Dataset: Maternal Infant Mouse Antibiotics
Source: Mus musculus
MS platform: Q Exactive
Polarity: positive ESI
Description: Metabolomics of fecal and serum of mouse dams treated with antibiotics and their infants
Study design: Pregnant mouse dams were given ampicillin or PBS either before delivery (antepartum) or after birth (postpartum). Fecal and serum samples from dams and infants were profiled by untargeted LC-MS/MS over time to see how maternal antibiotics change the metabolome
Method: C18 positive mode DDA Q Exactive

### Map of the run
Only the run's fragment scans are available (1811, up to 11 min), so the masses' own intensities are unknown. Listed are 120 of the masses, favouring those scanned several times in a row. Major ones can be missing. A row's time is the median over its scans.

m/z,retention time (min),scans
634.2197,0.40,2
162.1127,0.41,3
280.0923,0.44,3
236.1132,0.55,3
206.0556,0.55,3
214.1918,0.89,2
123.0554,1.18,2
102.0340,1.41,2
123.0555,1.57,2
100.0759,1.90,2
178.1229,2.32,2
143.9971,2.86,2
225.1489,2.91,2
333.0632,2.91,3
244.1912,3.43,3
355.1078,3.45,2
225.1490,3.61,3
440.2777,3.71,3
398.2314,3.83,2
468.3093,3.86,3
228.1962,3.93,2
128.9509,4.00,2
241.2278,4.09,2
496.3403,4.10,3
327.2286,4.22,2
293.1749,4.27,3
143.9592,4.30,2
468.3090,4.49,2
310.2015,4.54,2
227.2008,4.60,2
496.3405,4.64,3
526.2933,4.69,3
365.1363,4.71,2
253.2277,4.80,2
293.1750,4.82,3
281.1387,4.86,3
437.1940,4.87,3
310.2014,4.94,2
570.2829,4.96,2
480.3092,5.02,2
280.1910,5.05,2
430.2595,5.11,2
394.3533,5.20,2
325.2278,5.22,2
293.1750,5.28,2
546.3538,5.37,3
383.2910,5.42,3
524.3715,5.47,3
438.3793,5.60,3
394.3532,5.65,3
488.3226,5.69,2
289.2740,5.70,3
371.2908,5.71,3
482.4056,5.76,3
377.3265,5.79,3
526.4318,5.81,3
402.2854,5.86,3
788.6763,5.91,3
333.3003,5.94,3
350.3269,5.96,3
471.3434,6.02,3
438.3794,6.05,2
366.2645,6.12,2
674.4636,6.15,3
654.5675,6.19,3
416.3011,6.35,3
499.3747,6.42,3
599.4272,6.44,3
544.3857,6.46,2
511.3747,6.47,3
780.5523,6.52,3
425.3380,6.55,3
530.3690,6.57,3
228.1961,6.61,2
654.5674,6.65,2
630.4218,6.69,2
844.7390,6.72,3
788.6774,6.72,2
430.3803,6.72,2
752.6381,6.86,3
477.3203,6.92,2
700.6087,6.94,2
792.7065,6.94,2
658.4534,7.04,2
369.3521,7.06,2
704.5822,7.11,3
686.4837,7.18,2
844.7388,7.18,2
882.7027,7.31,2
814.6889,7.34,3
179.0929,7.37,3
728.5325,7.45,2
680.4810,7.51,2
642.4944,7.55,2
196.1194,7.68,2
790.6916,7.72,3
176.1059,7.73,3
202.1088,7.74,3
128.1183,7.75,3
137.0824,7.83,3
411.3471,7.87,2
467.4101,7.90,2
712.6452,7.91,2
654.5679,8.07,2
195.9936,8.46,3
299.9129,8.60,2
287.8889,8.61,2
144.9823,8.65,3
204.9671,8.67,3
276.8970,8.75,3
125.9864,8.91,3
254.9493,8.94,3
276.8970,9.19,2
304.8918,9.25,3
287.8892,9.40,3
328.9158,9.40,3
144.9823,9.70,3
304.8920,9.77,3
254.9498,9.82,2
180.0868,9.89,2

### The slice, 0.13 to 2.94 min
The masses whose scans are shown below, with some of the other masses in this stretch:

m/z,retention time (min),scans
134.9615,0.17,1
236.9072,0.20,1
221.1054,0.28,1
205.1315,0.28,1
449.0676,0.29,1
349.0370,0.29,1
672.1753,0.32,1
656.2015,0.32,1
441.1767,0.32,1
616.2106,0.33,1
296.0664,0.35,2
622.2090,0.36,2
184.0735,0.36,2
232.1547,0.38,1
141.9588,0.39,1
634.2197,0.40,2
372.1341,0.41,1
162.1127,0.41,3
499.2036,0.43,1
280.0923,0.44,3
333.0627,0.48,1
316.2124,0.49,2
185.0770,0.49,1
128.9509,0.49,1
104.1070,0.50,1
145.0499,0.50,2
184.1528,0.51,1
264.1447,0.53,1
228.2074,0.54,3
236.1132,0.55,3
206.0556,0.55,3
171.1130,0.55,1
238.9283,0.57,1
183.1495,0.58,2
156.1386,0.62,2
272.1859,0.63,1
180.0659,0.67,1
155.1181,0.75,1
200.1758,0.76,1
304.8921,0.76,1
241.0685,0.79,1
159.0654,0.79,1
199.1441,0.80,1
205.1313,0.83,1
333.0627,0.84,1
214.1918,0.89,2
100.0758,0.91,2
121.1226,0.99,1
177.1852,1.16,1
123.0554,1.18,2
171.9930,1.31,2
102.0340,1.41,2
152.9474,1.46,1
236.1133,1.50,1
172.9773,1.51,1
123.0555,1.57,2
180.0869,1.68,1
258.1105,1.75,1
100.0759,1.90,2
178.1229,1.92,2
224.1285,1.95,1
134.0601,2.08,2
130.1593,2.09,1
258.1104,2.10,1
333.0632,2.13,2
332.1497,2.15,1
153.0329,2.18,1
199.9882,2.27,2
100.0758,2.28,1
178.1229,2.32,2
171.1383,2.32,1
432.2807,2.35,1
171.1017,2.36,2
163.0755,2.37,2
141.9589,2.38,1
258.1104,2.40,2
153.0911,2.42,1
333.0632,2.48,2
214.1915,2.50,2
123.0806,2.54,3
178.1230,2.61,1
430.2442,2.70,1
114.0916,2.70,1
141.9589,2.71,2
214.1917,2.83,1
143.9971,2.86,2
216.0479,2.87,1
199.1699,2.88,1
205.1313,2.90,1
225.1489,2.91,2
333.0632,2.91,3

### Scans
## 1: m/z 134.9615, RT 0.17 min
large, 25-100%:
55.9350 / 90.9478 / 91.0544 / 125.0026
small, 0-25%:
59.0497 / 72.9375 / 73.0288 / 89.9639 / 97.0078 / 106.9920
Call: Probably not a sample metabolite as such: iron adduct ion, FeCH5NO3+. (p = 0.97)

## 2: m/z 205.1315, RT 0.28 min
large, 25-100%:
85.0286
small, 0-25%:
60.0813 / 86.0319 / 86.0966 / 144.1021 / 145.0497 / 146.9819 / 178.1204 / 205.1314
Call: The ion is C10H18N2NaO+. Another ion of the same compound would help confirm this. Much of the strong signal is not assigned to this ion.

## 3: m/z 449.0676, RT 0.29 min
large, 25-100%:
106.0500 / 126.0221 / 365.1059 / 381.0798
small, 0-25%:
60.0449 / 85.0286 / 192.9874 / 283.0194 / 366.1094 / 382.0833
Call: By mass alone: 106.0500 C3H8NO3+, 85.0286 C4H5O2+, 60.0449 C2H6NO+. Formula: undetermined. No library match.

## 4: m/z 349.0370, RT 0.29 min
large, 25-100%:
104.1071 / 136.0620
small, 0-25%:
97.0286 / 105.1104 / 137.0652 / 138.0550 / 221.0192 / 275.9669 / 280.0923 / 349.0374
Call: The ion is C12H14KN4O4S+. Another ion of the same compound would help confirm this.

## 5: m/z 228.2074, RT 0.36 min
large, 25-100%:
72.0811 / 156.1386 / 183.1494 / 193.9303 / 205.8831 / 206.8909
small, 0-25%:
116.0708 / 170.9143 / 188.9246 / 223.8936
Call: Ion formula probably C12H26N3O+. This scan alone may not settle the call. Much of the strong signal is not assigned to this ion.

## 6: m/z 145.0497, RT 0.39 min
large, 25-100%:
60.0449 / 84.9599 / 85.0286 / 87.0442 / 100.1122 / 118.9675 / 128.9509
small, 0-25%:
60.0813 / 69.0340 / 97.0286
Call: The ion is C6H9O4+. This scan alone may not settle the call. Much of the strong signal is not assigned to this ion.

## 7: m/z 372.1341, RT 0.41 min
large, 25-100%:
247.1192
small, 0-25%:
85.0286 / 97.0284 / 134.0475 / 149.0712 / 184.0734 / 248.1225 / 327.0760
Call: Neutral losses: C2H7N to 327.0760. Formula: undetermined. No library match.

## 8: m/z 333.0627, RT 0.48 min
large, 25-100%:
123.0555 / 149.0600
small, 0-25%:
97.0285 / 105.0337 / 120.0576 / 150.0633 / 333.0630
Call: [M+Na]+ of C12H14N4O4S, probably Sulfadimethoxine, COc1cc(NS(=O)(=O)c2ccc(N)cc2)nc(OC)n1. Another ion of the same compound would help confirm this. (p = 0.71).
Peaks:
  m/z 97.0285 C5H5O2+
  m/z 105.0337 C7H5O+
  m/z 120.0576 C8H8O+•
  m/z 123.0555 C6H7N2O+
  m/z 149.0600 C9H9O2+ (loss of C3H5N4NaO2S)
  m/z 333.0630 C12H14N4NaO4S+ precursor

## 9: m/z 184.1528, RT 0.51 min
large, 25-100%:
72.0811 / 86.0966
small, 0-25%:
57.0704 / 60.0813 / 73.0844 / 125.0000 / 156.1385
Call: Ion C10H19N2O+, likely [M+H]+ of C10H18N2O; structure open. The selected precursor is its M+1 isotope peak. (p = 0.90)

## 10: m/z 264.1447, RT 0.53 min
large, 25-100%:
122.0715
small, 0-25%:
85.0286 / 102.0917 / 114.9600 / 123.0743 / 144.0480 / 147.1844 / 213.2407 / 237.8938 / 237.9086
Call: The ion is C11H22NO6+. This scan alone may not settle the call.

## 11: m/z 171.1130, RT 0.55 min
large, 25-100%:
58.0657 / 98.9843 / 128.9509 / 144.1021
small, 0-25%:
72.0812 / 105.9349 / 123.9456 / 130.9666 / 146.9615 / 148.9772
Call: Ion C8H15N2O2+, likely [M+H]+ of C8H14N2O2; structure open. Much of the strong signal is not assigned to this ion.

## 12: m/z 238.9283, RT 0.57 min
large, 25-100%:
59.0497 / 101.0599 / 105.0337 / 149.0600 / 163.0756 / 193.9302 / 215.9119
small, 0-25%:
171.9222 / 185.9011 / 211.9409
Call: Formula: undetermined. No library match.

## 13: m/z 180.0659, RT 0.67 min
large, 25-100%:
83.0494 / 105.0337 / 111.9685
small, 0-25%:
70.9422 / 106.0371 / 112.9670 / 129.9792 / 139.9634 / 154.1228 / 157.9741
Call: The ion is C9H10NO3+. Much of the strong signal is not assigned to this ion.

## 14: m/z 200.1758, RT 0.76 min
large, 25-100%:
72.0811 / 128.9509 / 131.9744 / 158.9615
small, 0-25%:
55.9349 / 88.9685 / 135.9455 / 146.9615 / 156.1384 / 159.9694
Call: Ion formula probably C10H22N3O+. Another ion of the same compound would help confirm this. Much of the strong signal is not assigned to this ion.

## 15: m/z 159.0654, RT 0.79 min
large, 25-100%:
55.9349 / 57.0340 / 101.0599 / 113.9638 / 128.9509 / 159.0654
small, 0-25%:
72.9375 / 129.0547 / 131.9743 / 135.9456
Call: Ion formula probably C7H11O4+. This scan alone may not settle the call. Much of the strong signal is not assigned to this ion.

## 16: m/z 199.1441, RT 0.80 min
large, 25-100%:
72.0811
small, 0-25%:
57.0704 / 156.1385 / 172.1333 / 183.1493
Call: Ion C10H19N2O2+, likely [M+H]+ of C10H18N2O2; structure open. (p = 0.77).
Peaks:
  m/z 72.0811 C4H10N+ (loss of C6H9NO2)
  m/z 156.1385 C9H18NO+ (loss of HNCO)
  m/z 172.1333 C9H18NO2+ (loss of HCN)

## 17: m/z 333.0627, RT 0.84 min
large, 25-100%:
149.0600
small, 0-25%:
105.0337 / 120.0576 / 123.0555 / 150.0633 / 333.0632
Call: Tentatively Sulfadimethoxine, COc1cc(NS(=O)(=O)c2ccc(N)cc2)nc(OC)n1 (C12H14N4O4S, [M+Na]+). (p = 0.66). Class: Benzene and substituted derivatives. Another ion of the same compound would help confirm this.
Peaks:
  m/z 105.0337 C7H5O+
  m/z 123.0555 C6H7N2O+
  m/z 149.0600 C9H9O2+ (loss of C3H5N4NaO2S)
  m/z 333.0632 C12H14N4NaO4S+ precursor

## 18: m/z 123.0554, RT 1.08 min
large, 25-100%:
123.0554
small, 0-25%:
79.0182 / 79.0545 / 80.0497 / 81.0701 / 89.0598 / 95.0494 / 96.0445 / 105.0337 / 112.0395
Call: Tentatively Nicotinamide, NC(=O)c1cccnc1 (C6H6N2O, [M+H]+).

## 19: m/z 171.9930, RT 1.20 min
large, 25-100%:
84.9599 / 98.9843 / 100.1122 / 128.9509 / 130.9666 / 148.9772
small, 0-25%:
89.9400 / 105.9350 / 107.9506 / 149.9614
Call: Likely inorganic or metal-containing ion. (p = 0.80)

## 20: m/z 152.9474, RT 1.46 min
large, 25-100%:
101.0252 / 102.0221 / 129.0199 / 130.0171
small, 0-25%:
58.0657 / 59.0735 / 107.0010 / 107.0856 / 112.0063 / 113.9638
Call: Formula: undetermined. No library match.

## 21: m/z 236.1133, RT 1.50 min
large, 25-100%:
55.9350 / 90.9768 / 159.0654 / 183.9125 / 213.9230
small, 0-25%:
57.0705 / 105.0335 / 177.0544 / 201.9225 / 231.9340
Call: The ion is C9H18NO6+. Much of the strong signal is not assigned to this ion.

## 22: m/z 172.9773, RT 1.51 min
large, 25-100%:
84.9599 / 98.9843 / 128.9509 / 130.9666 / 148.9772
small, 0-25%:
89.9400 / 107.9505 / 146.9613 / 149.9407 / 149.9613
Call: Likely inorganic or metal-containing ion. (p = 0.80)

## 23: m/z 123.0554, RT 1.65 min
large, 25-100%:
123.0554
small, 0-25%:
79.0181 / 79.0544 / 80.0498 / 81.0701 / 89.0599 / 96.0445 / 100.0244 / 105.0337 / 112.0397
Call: [M+H]+ of C6H6N2O, probably Nicotinamide, NC(=O)c1cccnc1.

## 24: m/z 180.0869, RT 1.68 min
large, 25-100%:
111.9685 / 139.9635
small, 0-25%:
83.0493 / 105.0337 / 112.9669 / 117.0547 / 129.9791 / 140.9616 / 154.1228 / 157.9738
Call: Ion formula probably C6H14NO5+. The call may need more than this one scan. Much of the strong signal is not assigned to this ion.

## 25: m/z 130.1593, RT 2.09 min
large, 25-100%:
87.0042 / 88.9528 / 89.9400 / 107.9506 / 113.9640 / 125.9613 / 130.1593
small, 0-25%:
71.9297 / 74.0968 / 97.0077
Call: Ion formula probably C8H20N+. This scan alone may not settle the call. Much of the strong signal is not assigned to this ion.

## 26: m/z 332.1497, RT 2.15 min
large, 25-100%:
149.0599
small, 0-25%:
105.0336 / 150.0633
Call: Likely Diethylene glycol dibenzoate, O=C(OCCOCCOC(=O)c1ccccc1)c1ccccc1 or a close isomer (C18H18O5, [M+NH4]+). (p = 0.89).
Peaks:
  m/z 105.0336 C7H5O+
  m/z 149.0599 C9H9O2+ (loss of C9H13NO3)
Candidates for C18H18O5 [M+NH4]+, with the chance of each:
  Diethylene glycol dibenzoate, O=C(OCCOCCOC(=O)c1ccccc1)c1ccccc1 (0.49)
  not listed (0.51)

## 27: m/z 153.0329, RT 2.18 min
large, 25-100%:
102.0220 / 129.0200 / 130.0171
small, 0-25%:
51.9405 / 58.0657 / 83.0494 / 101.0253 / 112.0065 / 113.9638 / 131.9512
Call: By mass alone: 58.0657 C3H8N+. Formula: undetermined. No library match.

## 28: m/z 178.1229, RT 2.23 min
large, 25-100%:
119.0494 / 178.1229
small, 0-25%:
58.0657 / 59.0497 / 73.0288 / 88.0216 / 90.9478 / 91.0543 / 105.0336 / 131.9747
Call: Tentatively trimethyl(phenacyl)azanium, C[N+](C)(C)CC(=O)c1ccccc1 (C11H16NO, [M]+). (p = 0.52).
Peaks:
  m/z 58.0657 C3H8N+ (loss of C8H8O)
  m/z 59.0497 C3H7O+ (loss of C8H9N)
  m/z 91.0543 C7H7+ (loss of C4H9NO)
  m/z 105.0336 C7H5O+ (loss of C4H11N)
  m/z 119.0494 C8H7O+ (loss of C3H9N)
  m/z 178.1229 C11H16NO+ precursor
Candidates for C11H16NO [M]+, with the chance of each:
  trimethyl(phenacyl)azanium, C[N+](C)(C)CC(=O)c1ccccc1 (0.52)
  not listed (0.48)

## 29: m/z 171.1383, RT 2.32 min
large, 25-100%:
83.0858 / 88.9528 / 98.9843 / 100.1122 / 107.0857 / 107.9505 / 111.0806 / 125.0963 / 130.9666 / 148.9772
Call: Ion C10H19O2+, likely [M+H]+ of C10H18O2; structure open. Much of the strong signal is not assigned to this ion.

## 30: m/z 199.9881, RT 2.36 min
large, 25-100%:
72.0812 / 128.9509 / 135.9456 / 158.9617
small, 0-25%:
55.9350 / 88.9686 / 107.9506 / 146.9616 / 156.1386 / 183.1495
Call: Likely inorganic or metal-containing ion. (p = 0.80)

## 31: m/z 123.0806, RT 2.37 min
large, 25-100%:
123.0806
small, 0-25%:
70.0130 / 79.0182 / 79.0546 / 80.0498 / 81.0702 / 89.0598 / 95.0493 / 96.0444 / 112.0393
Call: The ion is C8H11O+. Possibly formed in the source.

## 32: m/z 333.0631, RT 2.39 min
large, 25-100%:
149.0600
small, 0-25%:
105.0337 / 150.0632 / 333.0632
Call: [M+Na]+ of C12H14N4O4S, probably Sulfadimethoxine, COc1cc(NS(=O)(=O)c2ccc(N)cc2)nc(OC)n1. Another ion of the same compound would help confirm this. (p = 0.74).
Peaks:
  m/z 105.0337 C7H5O+
  m/z 149.0600 C9H9O2+ (loss of C3H5N4NaO2S)
  m/z 333.0632 C12H14N4NaO4S+ precursor

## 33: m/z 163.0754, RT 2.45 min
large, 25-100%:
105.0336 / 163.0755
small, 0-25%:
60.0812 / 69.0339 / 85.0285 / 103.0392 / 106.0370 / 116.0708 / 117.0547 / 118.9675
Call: [M+H]+ of C10H10O2; a weak lead is Benzoylacetone, CC(=O)CC(=O)c1ccccc1 or something close to it. (p = 0.52).
Peaks:
  m/z 85.0285 C4H5O2+ (loss of C6H6)
  m/z 105.0336 C7H5O+ (loss of C3H6O)
  m/z 163.0755 C10H11O2+ precursor
Candidates for C10H10O2 [M+H]+, with the chance of each:
  Benzoylacetone, CC(=O)CC(=O)c1ccccc1 (0.45)
  not listed (0.55)

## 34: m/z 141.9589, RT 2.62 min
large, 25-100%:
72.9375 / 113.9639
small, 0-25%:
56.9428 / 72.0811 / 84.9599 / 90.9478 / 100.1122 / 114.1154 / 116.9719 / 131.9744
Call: Likely inorganic or metal-containing ion. (p = 0.80)

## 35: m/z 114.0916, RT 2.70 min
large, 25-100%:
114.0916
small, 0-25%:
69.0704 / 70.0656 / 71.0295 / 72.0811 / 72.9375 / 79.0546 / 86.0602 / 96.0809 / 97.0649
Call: Ion C6H12NO+, likely [M+H]+ of C6H11NO; structure open. (p = 0.84).
Peaks:
  m/z 69.0704 C5H9+ (loss of CH3NO)
  m/z 70.0656 C4H8N+ (loss of C2H4O)
  m/z 72.0811 C4H10N+ (loss of C2H2O)
  m/z 79.0546 C6H7+ (loss of H2O + NH3)
  m/z 86.0602 C4H8NO+ (loss of C2H4)
  m/z 96.0809 C6H10N+ (loss of H2O)
  m/z 97.0649 C6H9O+ (loss of NH3)
  m/z 114.0916 C6H12NO+ precursor
Candidates for C6H11NO [M+H]+, with the chance of each:
  3-iminohexan-2-one, CCCC(=N)C(C)=O (0.08)
  2-Acetylpyrrolidine, CC(=O)C1CCCN1 (0.05)
  5-iminohexan-2-one, CC(=N)CCC(C)=O (0.03)
  not listed (0.84)

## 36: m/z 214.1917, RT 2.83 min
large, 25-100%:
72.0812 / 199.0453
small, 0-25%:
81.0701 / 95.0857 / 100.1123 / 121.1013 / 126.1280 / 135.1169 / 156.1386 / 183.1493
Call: Neutral losses: CH5N to 183.1493. By mass alone: 156.1386 C9H18NO+, 126.1280 C8H16N+, 100.1123 C6H14N+, 95.0857 C7H11+, 81.0701 C6H9+, 72.0812 C4H10N+. Formula: undetermined. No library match.

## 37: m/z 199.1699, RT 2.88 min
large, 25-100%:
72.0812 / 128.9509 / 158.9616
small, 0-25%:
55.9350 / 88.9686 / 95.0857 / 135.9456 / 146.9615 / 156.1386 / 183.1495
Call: Ion formula probably C12H23O2+. Much of the strong signal is not assigned to this ion.

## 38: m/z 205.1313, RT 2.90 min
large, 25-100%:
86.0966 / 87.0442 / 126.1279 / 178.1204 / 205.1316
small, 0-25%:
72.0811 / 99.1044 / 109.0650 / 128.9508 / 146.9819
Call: The ion is C10H18N2NaO+. This scan alone may not settle the call. (p = 0.93).
Peaks:
  m/z 72.0811 C4H10N+ (loss of C6H8NNaO)
  m/z 86.0966 C5H12N+ (loss of C5H6NNaO)
  m/z 109.0650 C7H9O+ (loss of C3H9N2Na)
  m/z 126.1279 C8H16N+ (loss of C2H2NNaO)
  m/z 178.1204 C9H17NNaO+ (loss of HCN)
  m/z 205.1316 C10H18N2NaO+ precursor

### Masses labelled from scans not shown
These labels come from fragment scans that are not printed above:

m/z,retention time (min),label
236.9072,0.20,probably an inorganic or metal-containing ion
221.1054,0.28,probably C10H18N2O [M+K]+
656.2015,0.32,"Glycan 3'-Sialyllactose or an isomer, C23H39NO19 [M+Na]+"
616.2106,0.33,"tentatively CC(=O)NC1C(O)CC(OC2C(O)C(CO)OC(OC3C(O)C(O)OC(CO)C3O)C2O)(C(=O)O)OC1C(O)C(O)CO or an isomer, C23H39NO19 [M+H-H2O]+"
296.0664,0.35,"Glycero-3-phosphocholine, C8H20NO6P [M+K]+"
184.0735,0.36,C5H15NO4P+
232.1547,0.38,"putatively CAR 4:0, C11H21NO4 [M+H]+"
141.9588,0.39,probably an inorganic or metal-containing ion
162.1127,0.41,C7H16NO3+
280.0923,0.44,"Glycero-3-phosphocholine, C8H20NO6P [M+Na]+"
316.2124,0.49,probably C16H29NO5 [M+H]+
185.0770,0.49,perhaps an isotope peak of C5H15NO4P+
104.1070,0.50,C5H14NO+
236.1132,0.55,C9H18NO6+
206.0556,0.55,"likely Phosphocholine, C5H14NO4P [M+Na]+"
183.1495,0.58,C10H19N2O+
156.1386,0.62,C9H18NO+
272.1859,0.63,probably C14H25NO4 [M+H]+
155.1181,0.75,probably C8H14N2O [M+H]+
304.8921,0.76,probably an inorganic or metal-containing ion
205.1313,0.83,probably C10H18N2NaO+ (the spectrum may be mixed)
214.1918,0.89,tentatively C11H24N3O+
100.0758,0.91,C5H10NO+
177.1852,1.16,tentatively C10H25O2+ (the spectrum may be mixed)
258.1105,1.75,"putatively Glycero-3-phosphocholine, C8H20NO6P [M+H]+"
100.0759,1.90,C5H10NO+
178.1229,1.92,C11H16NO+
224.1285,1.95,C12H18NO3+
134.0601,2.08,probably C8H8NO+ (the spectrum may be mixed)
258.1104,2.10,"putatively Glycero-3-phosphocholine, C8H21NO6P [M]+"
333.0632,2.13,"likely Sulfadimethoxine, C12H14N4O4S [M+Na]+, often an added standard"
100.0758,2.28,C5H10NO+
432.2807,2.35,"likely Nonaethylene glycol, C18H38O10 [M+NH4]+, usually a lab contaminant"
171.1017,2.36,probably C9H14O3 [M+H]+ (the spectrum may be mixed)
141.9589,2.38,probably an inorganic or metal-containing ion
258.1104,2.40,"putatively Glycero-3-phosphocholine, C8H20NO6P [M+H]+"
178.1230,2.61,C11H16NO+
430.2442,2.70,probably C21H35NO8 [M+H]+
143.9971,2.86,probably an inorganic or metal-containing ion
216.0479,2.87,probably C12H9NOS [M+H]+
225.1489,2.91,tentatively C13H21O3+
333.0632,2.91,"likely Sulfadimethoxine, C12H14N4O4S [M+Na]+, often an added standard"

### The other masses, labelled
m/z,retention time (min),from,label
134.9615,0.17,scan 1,probably an iron adduct ion
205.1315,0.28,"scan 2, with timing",probably [M+Na]+ of the molecule that gives 221.1054 (C10H18N2O)
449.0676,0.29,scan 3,unknown
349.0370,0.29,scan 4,probably C12H14KN4O4S+
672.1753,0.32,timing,probably [M+K]+ of the molecule that gives 656.2015 (Glycan 3'-Sialyllactose or an isomer)
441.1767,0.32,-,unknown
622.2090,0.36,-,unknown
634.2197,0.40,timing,probably [M+H]+ of the molecule that gives 656.2015 (Glycan 3'-Sialyllactose or an isomer)
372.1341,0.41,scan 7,unknown
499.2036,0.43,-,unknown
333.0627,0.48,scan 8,"likely Sulfadimethoxine, C12H14N4O4S [M+Na]+, often an added standard"
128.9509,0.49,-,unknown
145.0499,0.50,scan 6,probably C6H9O4+ (the spectrum may be mixed)
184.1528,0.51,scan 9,perhaps an isotope peak of C10H19N2O+
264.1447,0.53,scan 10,probably C11H22NO6+
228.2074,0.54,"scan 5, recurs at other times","tentatively C12H26N3O+ (the spectrum may be mixed) (perhaps background, or a peak's tail)"
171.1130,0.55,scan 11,probably C8H14N2O2 [M+H]+ (the spectrum may be mixed)
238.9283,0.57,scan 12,unknown
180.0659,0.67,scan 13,probably C9H10NO3+ (the spectrum may be mixed)
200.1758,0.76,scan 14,tentatively C10H22N3O+ (the spectrum may be mixed)
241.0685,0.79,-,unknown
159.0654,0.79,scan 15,tentatively C7H11O4+ (the spectrum may be mixed)
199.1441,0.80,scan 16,probably C10H18N2O2 [M+H]+
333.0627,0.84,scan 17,"tentatively Sulfadimethoxine, C12H14N4O4S [M+Na]+, often an added standard"
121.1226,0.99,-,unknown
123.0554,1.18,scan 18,"tentatively Nicotinamide, C6H6N2O [M+H]+"
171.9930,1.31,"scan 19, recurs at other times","probably an inorganic or metal-containing ion (perhaps background, or a peak's tail)"
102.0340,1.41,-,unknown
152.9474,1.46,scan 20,unknown
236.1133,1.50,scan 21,probably C9H18NO6+ (the spectrum may be mixed)
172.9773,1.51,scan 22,probably an inorganic or metal-containing ion
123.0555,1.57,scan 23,"likely Nicotinamide, C6H6N2O [M+H]+"
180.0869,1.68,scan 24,tentatively C6H14NO5+ (the spectrum may be mixed)
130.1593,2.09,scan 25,tentatively C8H20N+ (the spectrum may be mixed)
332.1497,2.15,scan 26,"likely Diethylene glycol dibenzoate or an isomer, C18H18O5 [M+NH4]+, usually a lab contaminant"
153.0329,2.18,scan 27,unknown
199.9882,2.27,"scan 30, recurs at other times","probably an inorganic or metal-containing ion (perhaps background, or a peak's tail)"
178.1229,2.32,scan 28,"tentatively trimethyl(phenacyl)azanium, C11H16NO [M]+"
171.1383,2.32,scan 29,probably C10H18O2 [M+H]+ (the spectrum may be mixed)
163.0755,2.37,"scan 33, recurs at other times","tentatively Benzoylacetone or an isomer, C10H10O2 [M+H]+ (perhaps background, or a peak's tail)"
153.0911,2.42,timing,probably [M+H-H2O]+ of the molecule that gives 171.1017 (C9H14O3)
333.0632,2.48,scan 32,"likely Sulfadimethoxine, C12H14N4O4S [M+Na]+, often an added standard"
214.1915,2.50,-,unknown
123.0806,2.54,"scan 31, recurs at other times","probably C8H11O+ (perhaps background, or a peak's tail)"
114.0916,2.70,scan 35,probably C6H11NO [M+H]+
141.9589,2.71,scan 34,probably an inorganic or metal-containing ion
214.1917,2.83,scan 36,unknown
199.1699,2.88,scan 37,tentatively C12H23O2+ (the spectrum may be mixed)
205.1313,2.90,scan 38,probably C10H18N2NaO+

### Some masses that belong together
- At 0.28 min, 2 masses probably come from one molecule, C10H18N2O: 221.1054 [M+K]+ and 205.1315 [M+Na]+.
- At 0.32 min, 3 masses probably come from one molecule, Glycan 3'-Sialyllactose or an isomer (C23H39NO19): 656.2015 [M+Na]+, 634.2197 [M+H]+ and 672.1753 [M+K]+.
- At 2.36 min, 2 masses probably come from one molecule, C9H14O3: 171.1017 [M+H]+ and 153.0911 [M+H-H2O]+.